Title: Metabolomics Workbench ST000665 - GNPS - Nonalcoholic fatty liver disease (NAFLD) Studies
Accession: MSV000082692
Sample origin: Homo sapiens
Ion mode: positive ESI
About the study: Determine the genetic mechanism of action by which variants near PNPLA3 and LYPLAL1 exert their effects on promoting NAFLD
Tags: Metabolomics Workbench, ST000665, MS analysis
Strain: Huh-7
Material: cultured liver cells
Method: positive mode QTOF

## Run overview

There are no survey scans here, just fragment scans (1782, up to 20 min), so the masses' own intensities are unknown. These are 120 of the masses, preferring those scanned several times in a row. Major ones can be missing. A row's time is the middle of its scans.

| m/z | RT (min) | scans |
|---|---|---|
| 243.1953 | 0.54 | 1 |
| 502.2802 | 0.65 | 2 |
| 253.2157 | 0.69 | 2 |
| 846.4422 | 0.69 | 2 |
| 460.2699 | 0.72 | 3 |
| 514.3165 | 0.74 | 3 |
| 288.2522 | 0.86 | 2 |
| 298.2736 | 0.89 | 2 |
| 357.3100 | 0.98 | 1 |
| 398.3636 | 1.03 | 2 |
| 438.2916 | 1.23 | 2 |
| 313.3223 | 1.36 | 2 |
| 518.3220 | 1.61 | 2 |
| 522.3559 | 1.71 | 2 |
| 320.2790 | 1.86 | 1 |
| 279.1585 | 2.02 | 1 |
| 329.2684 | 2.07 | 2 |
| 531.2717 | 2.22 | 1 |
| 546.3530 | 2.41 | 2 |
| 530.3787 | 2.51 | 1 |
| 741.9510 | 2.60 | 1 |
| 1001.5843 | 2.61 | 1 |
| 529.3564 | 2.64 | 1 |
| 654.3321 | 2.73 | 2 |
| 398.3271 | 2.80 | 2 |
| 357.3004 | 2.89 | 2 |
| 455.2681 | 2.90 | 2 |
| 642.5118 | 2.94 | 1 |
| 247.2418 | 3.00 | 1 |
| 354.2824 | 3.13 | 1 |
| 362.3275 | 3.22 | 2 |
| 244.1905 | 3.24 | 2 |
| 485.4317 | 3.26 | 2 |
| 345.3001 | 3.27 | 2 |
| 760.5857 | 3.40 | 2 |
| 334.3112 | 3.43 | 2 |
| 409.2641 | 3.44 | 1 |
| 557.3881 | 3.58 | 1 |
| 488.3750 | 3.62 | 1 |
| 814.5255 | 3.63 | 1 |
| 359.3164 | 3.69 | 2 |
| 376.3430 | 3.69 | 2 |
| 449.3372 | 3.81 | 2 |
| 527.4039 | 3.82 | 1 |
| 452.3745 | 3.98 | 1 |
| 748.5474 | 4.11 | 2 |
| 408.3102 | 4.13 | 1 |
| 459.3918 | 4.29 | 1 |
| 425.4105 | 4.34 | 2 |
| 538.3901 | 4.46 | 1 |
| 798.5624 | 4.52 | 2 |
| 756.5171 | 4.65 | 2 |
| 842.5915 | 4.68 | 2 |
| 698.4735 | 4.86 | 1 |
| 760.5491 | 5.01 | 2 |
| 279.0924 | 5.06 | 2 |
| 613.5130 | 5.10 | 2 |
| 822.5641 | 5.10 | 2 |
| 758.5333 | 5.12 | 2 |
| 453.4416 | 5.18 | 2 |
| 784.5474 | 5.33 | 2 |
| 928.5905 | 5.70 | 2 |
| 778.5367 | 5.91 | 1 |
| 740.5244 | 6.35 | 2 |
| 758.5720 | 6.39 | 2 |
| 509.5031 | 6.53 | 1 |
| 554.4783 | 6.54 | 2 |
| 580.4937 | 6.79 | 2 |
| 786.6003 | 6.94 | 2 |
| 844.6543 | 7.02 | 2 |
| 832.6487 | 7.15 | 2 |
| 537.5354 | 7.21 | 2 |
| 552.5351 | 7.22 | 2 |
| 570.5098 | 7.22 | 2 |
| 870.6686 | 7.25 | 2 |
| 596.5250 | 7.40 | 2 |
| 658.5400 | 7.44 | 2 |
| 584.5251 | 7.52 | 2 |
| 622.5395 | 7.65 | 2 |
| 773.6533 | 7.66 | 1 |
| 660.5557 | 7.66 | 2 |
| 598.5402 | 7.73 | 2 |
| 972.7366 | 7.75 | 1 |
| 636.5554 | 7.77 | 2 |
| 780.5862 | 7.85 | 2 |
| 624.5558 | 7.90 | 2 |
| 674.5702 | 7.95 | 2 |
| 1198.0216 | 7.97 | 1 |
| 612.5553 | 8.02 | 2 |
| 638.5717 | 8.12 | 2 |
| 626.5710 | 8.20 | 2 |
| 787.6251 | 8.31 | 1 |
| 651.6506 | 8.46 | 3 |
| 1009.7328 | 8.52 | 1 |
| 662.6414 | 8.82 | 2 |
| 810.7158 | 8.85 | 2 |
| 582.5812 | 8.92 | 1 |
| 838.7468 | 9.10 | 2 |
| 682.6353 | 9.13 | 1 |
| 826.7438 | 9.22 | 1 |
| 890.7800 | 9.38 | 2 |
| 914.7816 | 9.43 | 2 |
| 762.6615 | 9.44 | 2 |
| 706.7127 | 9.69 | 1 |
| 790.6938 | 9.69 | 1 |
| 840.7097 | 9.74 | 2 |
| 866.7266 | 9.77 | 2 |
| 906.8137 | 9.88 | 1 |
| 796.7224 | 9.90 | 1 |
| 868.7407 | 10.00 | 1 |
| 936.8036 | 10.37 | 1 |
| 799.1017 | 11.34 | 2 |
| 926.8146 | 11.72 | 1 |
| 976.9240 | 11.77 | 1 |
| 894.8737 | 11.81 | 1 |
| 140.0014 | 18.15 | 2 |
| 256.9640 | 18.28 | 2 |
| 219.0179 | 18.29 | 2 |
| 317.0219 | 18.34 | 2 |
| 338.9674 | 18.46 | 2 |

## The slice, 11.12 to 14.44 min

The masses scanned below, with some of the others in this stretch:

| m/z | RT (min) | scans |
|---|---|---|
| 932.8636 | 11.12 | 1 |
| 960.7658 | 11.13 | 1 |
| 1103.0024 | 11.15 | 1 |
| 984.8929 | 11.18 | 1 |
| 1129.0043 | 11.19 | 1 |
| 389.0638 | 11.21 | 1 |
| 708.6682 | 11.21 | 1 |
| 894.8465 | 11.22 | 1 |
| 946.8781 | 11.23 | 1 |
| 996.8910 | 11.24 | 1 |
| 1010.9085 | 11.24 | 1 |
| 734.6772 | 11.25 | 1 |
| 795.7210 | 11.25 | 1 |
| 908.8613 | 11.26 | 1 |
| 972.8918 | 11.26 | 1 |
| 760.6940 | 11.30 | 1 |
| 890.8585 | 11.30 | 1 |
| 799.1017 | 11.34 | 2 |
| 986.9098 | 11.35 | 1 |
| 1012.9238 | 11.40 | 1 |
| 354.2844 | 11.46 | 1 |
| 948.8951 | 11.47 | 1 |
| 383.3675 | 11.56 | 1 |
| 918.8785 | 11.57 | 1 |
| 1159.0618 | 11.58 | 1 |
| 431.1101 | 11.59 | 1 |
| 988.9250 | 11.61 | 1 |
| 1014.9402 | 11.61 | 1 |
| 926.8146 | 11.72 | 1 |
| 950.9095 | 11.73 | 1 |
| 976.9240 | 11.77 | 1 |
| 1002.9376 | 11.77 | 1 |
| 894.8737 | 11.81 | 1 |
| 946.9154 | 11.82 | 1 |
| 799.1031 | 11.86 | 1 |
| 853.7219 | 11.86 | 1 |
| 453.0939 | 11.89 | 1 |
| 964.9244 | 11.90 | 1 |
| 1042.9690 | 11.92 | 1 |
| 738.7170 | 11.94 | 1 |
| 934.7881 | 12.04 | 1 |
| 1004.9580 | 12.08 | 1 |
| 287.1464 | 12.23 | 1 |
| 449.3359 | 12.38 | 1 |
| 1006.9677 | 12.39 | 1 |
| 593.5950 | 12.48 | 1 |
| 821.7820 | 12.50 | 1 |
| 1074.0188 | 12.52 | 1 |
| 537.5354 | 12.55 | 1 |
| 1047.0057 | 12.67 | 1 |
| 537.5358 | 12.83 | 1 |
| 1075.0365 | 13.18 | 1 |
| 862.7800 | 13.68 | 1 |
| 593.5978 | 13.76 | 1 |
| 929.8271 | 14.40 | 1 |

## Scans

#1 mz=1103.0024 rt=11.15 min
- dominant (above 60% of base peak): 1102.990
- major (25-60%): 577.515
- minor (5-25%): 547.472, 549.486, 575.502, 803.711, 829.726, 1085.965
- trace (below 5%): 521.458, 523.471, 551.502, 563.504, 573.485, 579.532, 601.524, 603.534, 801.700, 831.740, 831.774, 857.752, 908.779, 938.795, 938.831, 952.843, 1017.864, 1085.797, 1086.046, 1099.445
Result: Best ion formula, uncertain: C69H132NO8+.

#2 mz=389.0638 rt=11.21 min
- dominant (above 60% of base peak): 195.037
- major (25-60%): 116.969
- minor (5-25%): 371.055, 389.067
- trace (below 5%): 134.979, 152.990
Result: The ion at 195.037 would be the monomer if this is a proton-bound dimer. Losses from the precursor: H2O to 371.055.

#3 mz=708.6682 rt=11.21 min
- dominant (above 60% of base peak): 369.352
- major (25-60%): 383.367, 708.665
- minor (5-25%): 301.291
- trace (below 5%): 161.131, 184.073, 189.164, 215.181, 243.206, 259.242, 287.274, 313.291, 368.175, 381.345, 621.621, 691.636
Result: [M+NH4]+ of CE 21:2, C48H82O2 (rule-based lipid annotation). The chain is known only by its carbons and double bonds.
Peak assignments: 301.291 = C22H37+ | 313.291 = C23H37+ | 369.352 = C27H45+ | 383.367 = C28H47+ | 708.665 = C48H86NO2+ (precursor)

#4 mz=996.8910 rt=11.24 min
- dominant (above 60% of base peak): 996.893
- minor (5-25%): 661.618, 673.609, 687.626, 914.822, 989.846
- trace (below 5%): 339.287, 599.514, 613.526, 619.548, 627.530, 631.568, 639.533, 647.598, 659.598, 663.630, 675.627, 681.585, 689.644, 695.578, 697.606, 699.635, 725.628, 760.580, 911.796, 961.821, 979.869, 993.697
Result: Best ion formula, uncertain: C64H118NO6+. (p = 0.74). Likely class: Glycerolipids.
Peak assignments: 639.533 = C42H71O4+ | 647.598 = C42H79O4+ | 675.627 = C44H83O4+ | 687.626 = C45H83O4+ | 699.635 = C46H83O4+ | 914.822 = C58H108NO6+ | 979.869 = C64H115O6+ | 996.893 = C64H118NO6+ (precursor)

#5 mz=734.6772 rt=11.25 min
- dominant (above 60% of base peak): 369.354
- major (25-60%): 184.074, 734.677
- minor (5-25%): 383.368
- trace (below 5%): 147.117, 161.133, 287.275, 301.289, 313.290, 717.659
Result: CE 23:3, C50H84O2, [M+NH4]+; cholesteryl ester by its class-specific fragments. Double-bond position and branching are not determined.
Peak assignments: 301.289 = C22H37+ | 369.354 = C27H45+ | 383.368 = C28H47+ | 717.659 = C50H85O2+ | 734.677 = C50H88NO2+ (precursor)

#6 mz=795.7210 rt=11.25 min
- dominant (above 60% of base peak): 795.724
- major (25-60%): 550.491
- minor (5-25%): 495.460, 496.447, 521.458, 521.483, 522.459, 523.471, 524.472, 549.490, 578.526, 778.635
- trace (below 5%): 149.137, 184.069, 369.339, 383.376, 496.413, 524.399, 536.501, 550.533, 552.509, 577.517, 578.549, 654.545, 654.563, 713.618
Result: Best ion formula, uncertain: C48H95N2O6+. (p = 0.57).
Peak assignments: 369.339 = C23H45O3+ | 521.458 = C33H61O4+ | 523.471 = C33H63O4+ | 524.472 = C32H62NO4+ | 549.490 = C35H65O4+ | 577.517 = C32H69N2O6+ | 578.549 = C37H72NO3+ | 795.724 = C48H95N2O6+ (precursor)

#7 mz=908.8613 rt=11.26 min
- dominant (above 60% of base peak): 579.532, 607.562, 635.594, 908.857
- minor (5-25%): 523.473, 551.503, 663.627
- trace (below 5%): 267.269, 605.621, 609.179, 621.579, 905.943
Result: [M+NH4]+ of TG 54:0, C57H110O6 (rule-based lipid annotation). Sum composition; the individual chains are not resolved.
Peak assignments: 523.473 = C33H63O4+ | 551.503 = C35H67O4+ | 663.627 = C43H83O4+ | 908.857 = C57H114NO6+ (precursor)

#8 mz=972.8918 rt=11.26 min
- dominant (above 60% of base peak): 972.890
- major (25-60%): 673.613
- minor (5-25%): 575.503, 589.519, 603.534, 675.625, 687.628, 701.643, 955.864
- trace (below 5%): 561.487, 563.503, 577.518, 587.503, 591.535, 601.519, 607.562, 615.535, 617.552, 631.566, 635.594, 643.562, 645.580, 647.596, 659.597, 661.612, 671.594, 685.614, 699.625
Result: Lipid: TG 59:3 (C62H114O6, [M+NH4]+).
Peak assignments: 561.487 = C36H65O4+ | 575.503 = C37H67O4+ | 589.519 = C38H69O4+ | 591.535 = C38H71O4+ | 601.519 = C39H69O4+ | 603.534 = C39H71O4+ | 615.535 = C40H71O4+ | 617.552 = C40H73O4+ | 631.566 = C41H75O4+ | 645.580 = C42H77O4+ | 647.596 = C42H79O4+ | 659.597 = C43H79O4+ | 661.612 = C43H81O4+ | 673.613 = C44H81O4+ | 685.614 = C45H81O4+ | 687.628 = C45H83O4+ | 701.643 = C46H85O4+ | 972.890 = C62H118NO6+ (precursor)

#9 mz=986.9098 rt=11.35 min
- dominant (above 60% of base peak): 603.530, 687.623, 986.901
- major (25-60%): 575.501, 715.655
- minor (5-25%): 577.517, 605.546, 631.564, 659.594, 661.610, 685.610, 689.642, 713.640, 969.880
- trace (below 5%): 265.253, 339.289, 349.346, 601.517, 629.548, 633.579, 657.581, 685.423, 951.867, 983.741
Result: Level 4: C63H120NO6+.
Peak assignments: 575.501 = C37H67O4+ | 577.517 = C37H69O4+ | 631.564 = C41H75O4+ | 687.623 = C44H81NO4+• | 689.642 = C45H85O4+

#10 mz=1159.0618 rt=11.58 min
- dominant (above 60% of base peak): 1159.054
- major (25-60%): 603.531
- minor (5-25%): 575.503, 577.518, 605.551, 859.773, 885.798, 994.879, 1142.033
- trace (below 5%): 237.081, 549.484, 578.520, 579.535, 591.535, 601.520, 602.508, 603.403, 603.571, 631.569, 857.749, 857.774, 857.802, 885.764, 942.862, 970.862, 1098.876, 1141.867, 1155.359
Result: Composition C73H140NO8+; not identified further.

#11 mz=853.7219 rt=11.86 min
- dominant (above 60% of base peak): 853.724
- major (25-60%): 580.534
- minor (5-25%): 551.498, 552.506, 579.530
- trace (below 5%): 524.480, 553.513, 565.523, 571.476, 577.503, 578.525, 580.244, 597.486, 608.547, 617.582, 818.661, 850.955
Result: Best ion formula, uncertain: C53H98NaO6+. This ion alone may not settle the call.

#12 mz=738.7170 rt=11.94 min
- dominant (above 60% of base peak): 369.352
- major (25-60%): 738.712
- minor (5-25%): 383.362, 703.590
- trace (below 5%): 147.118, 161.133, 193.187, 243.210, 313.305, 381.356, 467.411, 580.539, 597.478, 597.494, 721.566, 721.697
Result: Formula candidates: C50H92NO2+, score 0.24.

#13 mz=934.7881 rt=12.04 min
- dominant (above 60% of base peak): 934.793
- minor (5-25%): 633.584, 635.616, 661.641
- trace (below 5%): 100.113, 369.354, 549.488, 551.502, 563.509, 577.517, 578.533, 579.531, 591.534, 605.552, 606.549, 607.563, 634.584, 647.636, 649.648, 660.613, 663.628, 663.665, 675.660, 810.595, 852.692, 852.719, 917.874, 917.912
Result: Best ion formula, uncertain: C60H104NO6+. (p = 0.80).
Peak assignments: 100.113 = C6H14N+ | 369.354 = C27H45+ | 549.488 = C35H65O4+ | 551.502 = C35H67O4+ | 577.517 = C37H69O4+ | 591.534 = C38H71O4+ | 605.552 = C39H73O4+ | 606.549 = C38H72NO4+ | 633.584 = C41H77O4+ | 635.616 = C45H79O+ | 647.636 = C43H83O3+ | 649.648 = C43H85O3+ | 663.628 = C43H83O4+ | 663.665 = C44H87O3+ | 934.793 = C60H104NO6+ (precursor)

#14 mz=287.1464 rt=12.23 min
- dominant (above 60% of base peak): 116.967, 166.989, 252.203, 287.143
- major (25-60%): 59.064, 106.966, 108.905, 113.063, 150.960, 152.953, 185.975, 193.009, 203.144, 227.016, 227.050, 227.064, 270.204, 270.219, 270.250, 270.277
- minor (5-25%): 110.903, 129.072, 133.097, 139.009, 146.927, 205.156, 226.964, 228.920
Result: By mass alone: 133.097 C5H13N2O2+.

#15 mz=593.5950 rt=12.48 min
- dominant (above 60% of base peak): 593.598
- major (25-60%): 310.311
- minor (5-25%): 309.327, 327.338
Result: Tentatively CCCCCCCCCCCCCCCCCC(=O)NCCNC(=O)CCCCCCCCCCCCCCCCC or a related isomer (C38H76N2O2, [M+H]+). (p = 0.52). Likely class: Fatty Acyls.
Ranked candidates for C38H76N2O2 [M+H]+: CCCCCCCCCCCCCCCCCC(=O)NCCNC(=O)CCCCCCCCCCCCCCCCC: 0.44 | something else: 0.56
Peak assignments: 309.327 = C20H41N2+ | 310.311 = C20H40NO+ | 327.338 = C20H43N2O+ | 593.598 = C38H77N2O2+ (precursor)

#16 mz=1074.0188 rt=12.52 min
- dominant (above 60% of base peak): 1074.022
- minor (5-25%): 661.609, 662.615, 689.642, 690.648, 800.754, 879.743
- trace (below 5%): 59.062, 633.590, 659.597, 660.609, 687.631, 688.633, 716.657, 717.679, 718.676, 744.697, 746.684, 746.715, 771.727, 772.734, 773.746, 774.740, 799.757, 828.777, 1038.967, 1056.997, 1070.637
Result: Best ion formula, uncertain: C68H133N2O6+. This ion alone may not settle the call. (p = 0.73).
Peak assignments: 661.609 = C38H81N2O6+ | 716.657 = C46H86NO4+ | 717.679 = C47H89O4+ | 718.676 = C46H88NO4+ | 771.727 = C51H95O4+ | 772.734 = C51H96O4+• | 773.746 = C50H97N2O3+ | 774.740 = C50H96NO4+ | 800.754 = C52H98NO4+ | 828.777 = C54H102NO4+ | 1056.997 = C68H130NO6+ | 1074.022 = C68H133N2O6+ (precursor)

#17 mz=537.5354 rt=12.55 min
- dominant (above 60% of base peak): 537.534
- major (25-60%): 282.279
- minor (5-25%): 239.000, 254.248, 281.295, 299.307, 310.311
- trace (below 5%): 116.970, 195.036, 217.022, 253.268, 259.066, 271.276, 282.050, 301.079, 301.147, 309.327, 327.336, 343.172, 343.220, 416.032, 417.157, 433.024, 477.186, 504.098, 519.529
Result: C34H69N2O2+; most likely C34H68N2O2 as [M+H]+. No structure assigned. (p = 0.96). Likely class: Fatty Acyls.
Peak assignments: 254.248 = C16H32NO+ | 271.276 = C16H35N2O+ | 281.295 = C18H37N2+ | 282.279 = C18H36NO+ | 299.307 = C18H39N2O+ | 309.327 = C20H41N2+ | 310.311 = C20H40NO+ | 327.336 = C20H43N2O+ | 537.534 = C34H69N2O2+ (precursor)

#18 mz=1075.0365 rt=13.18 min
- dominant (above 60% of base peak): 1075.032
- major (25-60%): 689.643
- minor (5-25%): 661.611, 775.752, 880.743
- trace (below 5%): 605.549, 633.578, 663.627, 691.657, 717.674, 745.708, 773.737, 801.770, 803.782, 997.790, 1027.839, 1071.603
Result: Best ion formula, uncertain: C69H136NO6+.
Peak assignments: 605.549 = C39H73O4+ | 661.611 = C43H81O4+ | 663.627 = C43H83O4+ | 689.643 = C45H85O4+ | 691.657 = C45H87O4+ | 717.674 = C47H89O4+ | 773.737 = C51H97O4+ | 775.752 = C51H99O4+ | 801.770 = C53H101O4+ | 803.782 = C53H103O4+ | 1075.032 = C69H136NO6+ (precursor)

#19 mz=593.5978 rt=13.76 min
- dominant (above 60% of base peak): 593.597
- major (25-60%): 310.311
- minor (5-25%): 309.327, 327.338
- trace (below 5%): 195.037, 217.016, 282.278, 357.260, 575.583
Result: Tentatively CCCCCCCCCCCCCCCCCC(=O)NCCNC(=O)CCCCCCCCCCCCCCCCC or a related isomer (C38H76N2O2, [M+H]+). (p = 0.52).
Ranked candidates for C38H76N2O2 [M+H]+: CCCCCCCCCCCCCCCCCC(=O)NCCNC(=O)CCCCCCCCCCCCCCCCC: 0.43 | something else: 0.57
Peak assignments: 309.327 = C20H41N2+ | 310.311 = C20H40NO+ | 327.338 = C20H43N2O+ | 593.597 = C38H77N2O2+ (precursor)

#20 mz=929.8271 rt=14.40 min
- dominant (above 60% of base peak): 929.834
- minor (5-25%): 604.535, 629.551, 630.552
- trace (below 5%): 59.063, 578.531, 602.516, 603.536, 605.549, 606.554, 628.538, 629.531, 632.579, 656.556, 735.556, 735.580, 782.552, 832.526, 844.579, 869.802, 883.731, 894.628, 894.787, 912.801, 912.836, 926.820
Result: Losses from the precursor: NH3 to 912.801. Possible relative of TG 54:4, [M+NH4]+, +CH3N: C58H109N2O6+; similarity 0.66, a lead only.

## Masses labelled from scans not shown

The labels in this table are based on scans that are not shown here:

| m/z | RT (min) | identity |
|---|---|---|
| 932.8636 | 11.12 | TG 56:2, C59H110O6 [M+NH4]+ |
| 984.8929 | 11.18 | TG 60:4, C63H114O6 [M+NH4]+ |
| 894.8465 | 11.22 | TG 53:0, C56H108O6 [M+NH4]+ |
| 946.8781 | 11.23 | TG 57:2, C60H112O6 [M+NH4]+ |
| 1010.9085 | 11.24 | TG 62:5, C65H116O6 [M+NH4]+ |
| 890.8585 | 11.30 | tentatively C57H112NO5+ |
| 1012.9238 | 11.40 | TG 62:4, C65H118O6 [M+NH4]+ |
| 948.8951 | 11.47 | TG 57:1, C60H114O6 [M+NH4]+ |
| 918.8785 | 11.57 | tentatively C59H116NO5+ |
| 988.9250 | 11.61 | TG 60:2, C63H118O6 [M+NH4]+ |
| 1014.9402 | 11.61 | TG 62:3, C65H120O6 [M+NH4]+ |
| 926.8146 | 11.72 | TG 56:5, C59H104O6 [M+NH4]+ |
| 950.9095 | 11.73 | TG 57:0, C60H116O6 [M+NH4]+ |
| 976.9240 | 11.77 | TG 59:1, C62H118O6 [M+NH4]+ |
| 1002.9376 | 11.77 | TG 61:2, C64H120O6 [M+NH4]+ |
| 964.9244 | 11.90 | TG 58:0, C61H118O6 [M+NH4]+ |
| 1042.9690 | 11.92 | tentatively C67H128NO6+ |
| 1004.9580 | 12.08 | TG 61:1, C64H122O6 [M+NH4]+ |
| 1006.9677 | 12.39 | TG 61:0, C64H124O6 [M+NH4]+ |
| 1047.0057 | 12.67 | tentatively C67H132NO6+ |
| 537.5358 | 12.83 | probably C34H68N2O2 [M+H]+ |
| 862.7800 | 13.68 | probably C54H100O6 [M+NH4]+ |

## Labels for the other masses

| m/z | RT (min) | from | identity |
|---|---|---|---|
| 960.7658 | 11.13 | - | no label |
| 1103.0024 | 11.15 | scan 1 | tentatively C69H132NO8+ |
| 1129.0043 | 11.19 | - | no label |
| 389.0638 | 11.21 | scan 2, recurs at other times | no label (perhaps background, or a peak's tail) |
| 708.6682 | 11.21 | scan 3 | CE 21:2, C48H82O2 [M+NH4]+ |
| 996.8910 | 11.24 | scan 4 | tentatively C64H118NO6+ |
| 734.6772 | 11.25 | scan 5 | CE 23:3, C50H84O2 [M+NH4]+ |
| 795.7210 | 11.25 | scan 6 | tentatively C48H95N2O6+ |
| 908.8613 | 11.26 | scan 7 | TG 54:0, C57H110O6 [M+NH4]+ |
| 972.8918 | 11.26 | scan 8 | TG 59:3, C62H114O6 [M+NH4]+ |
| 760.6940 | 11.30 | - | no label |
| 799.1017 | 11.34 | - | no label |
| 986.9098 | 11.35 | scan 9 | C63H120NO6+ |
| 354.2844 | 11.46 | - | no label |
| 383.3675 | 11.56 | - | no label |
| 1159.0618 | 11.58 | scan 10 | probably C73H140NO8+ |
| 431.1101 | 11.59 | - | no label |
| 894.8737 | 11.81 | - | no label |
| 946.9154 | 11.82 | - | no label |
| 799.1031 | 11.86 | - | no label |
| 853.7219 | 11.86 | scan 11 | tentatively C53H98NaO6+ |
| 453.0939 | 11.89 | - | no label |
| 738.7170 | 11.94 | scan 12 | no label |
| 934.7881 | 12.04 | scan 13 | tentatively C60H104NO6+ |
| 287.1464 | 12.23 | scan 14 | no label |
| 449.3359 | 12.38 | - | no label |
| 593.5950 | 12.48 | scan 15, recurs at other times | tentatively CCCCCCCCCCCCCCCCCC(=O)NCCNC(=O)CCCCCCCCCCCCCCCCC or an isomer, C38H76N2O2 [M+H]+, usually a lab contaminant (perhaps background, or a peak's tail) |
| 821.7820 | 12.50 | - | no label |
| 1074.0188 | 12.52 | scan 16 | tentatively C68H133N2O6+ |
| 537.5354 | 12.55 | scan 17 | probably C34H68N2O2 [M+H]+ |
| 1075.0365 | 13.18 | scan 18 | tentatively C69H136NO6+ |
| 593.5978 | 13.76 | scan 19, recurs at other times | tentatively CCCCCCCCCCCCCCCCCC(=O)NCCNC(=O)CCCCCCCCCCCCCCCCC or an isomer, C38H76N2O2 [M+H]+, usually a lab contaminant (perhaps background, or a peak's tail) |
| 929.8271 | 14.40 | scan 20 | no label |